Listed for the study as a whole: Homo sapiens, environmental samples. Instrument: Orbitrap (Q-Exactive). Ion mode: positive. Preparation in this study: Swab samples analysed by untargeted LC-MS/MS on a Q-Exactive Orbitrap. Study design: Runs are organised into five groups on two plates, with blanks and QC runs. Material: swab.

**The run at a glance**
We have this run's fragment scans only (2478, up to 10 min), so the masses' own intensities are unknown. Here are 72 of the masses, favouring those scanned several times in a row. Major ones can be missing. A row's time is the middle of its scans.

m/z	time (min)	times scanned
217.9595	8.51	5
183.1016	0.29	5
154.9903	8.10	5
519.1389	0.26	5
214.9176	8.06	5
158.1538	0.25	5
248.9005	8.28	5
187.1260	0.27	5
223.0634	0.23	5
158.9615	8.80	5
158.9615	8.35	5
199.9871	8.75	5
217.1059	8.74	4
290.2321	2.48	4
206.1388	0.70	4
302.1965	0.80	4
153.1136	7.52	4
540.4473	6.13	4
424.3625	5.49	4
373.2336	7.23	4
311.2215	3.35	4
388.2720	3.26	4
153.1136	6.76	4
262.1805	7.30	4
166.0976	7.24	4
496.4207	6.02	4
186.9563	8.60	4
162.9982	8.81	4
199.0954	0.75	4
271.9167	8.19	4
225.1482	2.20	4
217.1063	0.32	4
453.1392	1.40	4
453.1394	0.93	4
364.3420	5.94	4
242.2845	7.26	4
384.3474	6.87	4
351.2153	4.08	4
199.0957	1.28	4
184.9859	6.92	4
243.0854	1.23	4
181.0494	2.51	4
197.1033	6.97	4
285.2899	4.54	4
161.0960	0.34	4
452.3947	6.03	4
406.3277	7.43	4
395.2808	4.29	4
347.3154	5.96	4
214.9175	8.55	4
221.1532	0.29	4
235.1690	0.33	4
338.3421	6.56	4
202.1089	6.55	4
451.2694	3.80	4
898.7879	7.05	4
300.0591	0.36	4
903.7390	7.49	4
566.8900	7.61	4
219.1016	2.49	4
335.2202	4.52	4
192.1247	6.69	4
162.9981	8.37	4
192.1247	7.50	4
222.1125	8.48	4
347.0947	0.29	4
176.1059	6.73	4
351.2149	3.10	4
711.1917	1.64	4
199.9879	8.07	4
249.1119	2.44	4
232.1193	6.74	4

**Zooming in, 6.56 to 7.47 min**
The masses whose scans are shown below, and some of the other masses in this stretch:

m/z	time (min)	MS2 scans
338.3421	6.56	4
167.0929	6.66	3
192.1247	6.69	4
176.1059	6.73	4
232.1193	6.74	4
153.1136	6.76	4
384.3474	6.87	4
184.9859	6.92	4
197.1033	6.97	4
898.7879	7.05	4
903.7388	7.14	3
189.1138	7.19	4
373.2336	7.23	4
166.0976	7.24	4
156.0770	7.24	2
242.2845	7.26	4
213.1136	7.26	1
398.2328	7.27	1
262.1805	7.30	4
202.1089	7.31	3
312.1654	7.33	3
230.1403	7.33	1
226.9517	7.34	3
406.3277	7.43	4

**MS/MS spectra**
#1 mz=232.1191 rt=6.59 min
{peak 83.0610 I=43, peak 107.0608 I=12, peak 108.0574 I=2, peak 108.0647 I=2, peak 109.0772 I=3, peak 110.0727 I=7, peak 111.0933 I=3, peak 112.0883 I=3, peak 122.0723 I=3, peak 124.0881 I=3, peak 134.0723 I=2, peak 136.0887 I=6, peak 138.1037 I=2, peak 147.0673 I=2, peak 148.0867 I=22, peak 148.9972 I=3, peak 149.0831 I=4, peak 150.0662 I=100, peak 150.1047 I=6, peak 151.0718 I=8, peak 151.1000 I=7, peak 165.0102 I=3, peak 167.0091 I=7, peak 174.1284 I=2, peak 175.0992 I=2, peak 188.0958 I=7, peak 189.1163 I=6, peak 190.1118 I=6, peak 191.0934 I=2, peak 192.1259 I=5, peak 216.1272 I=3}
The ion is C11H14N5O+. This ion alone may not settle the call. Confidence 0.92.
Peak formulas, by exact mass:
- 83.0610 C4H7N2+ (C7H7N3O lost)
- 107.0608 C6H7N2+ (C5H7N3O lost)
- 148.0867 C8H10N3+ (C3H4N2O lost)
- 149.0831 C7H9N4+ (C4H5NO lost)
- 150.0662 C7H8N3O+ (C4H6N2 lost)

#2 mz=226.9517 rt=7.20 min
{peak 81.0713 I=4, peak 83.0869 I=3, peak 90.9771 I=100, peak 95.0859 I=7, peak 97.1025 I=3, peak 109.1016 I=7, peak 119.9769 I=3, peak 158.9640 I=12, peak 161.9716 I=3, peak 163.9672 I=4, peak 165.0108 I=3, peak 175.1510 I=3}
Reads as salt cluster ion. Confidence 0.97.

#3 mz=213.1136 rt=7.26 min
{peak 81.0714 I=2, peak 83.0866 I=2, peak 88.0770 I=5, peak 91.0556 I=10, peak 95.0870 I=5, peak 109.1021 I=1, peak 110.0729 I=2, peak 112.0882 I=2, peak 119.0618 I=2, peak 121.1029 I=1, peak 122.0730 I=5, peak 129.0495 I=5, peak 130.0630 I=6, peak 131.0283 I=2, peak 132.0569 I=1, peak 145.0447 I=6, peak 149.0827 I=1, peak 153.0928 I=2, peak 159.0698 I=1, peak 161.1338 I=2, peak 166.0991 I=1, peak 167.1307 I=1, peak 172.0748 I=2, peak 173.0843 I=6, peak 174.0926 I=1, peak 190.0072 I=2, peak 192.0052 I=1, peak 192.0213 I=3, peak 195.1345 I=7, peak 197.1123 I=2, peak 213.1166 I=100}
Losses from the precursor: C2H4O2 to 153.0928, C5H8O4 to 81.0714. No formula scored well. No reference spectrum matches.

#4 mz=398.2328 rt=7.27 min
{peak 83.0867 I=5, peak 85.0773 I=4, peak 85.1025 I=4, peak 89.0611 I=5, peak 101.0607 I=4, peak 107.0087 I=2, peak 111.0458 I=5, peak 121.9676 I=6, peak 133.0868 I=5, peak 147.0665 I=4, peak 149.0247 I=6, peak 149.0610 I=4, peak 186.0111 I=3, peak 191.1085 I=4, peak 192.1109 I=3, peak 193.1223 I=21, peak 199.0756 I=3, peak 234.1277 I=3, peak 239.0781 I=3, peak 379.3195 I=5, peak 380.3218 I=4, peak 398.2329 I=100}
Likely formula C24H31NO4 ([M+H]+, ion C24H32NO4+).

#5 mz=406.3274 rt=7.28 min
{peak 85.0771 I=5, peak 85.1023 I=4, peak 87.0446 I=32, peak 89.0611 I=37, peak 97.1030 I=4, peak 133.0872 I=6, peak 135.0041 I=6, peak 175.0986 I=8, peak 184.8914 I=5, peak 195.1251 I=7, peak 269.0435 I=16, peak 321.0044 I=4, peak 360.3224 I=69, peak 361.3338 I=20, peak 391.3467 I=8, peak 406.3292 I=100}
Best ion formula, uncertain: C23H45NNaO3+. A better scan would help confirm this.

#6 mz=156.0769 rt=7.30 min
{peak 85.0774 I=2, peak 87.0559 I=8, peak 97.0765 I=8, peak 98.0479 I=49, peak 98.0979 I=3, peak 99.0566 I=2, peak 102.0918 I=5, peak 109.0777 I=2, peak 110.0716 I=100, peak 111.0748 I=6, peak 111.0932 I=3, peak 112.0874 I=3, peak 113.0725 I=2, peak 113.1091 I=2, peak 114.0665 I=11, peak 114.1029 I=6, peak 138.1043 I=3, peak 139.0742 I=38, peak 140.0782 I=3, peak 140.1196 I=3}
Likely histidine, NC(Cc1c[nH]cn1)C(=O)O (C6H9N3O2, [M+H]+). Confidence 0.75.
Candidates for C6H9N3O2 [M+H]+, with the chance of each:
- histidine, NC(Cc1c[nH]cn1)C(=O)O (75%)
- not listed (25%)
Peak formulas, by exact mass:
- 87.0559 C3H7N2O+ (C3H3NO lost)
- 97.0765 C5H9N2+ (CHNO2 lost)
- 110.0716 C5H8N3+ histidine immonium
- 114.0665 C4H8N3O+ (C2H2O lost)
- 139.0742 C6H9N3O+•

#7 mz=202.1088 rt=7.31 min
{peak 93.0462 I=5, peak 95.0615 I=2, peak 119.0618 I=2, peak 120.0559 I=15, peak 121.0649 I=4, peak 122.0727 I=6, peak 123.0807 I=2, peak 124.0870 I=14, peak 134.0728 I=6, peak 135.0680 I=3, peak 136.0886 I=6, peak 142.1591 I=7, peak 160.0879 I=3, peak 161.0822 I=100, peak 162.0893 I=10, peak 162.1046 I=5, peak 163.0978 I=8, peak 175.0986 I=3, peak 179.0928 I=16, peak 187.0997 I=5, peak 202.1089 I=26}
The ion is C10H12N5+. A better scan would help confirm this. Confidence 0.98.
Peak formulas, by exact mass:
- 120.0559 C6H6N3+ (C4H6N2 lost)
- 124.0870 C6H10N3+ (C4H2N2 lost)
- 161.0822 C8H9N4+ (C2H3N lost)
- 162.0893 C8H10N4+•
- 163.0978 C8H11N4+ (C2HN lost)
- 202.1089 precursor

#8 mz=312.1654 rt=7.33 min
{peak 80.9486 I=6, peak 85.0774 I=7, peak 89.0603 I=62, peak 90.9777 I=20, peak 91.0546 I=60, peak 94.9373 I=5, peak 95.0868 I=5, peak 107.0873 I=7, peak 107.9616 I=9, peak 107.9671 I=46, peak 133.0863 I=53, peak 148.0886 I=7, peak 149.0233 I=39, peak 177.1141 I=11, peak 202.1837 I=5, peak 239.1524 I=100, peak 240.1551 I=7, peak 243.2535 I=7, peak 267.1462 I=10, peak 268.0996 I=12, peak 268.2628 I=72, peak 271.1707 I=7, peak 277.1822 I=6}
By mass alone: 133.0863 C6H13O3+, 91.0546 C7H7+, 89.0603 C4H9O2+. Often a marker: 133.0863 (polyethylene glycol unit), 91.0546 (benzyl or tropylium), 89.0603 (polyethylene glycol unit); isomers are possible. No formula scored well. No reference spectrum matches.

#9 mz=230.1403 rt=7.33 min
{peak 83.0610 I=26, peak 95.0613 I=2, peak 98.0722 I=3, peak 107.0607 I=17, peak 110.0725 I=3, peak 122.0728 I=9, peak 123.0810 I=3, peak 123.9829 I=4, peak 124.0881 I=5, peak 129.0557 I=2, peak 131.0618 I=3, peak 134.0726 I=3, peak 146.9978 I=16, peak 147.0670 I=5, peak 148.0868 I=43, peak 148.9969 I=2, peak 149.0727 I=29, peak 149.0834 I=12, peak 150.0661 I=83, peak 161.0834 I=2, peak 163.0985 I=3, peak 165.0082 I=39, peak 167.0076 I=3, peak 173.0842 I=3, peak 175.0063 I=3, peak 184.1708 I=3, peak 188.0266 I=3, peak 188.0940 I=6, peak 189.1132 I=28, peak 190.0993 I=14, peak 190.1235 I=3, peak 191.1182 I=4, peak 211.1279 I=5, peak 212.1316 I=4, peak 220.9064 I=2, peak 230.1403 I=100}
Best ion formula, uncertain: C12H16N5+. This ion alone may not settle the call.

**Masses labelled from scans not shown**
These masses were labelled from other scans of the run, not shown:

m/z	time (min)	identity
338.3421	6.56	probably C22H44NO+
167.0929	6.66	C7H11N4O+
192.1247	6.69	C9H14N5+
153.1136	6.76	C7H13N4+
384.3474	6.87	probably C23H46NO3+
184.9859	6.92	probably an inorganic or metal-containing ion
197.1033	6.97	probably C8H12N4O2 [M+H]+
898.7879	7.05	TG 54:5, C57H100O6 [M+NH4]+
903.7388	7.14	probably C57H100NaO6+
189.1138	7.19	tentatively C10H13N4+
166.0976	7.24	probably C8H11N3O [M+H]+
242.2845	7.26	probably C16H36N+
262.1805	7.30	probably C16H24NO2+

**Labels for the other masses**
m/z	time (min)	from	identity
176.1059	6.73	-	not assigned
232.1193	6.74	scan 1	probably C11H14N5O+
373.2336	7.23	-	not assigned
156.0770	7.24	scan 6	likely histidine, C6H9N3O2 [M+H]+
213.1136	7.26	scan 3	not assigned
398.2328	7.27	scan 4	probably C24H31NO4 [M+H]+
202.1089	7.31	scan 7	probably C10H12N5+
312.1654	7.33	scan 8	not assigned
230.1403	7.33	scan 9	tentatively C12H16N5+
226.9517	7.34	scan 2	probably a salt cluster ion
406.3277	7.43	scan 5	tentatively C23H45NNaO3+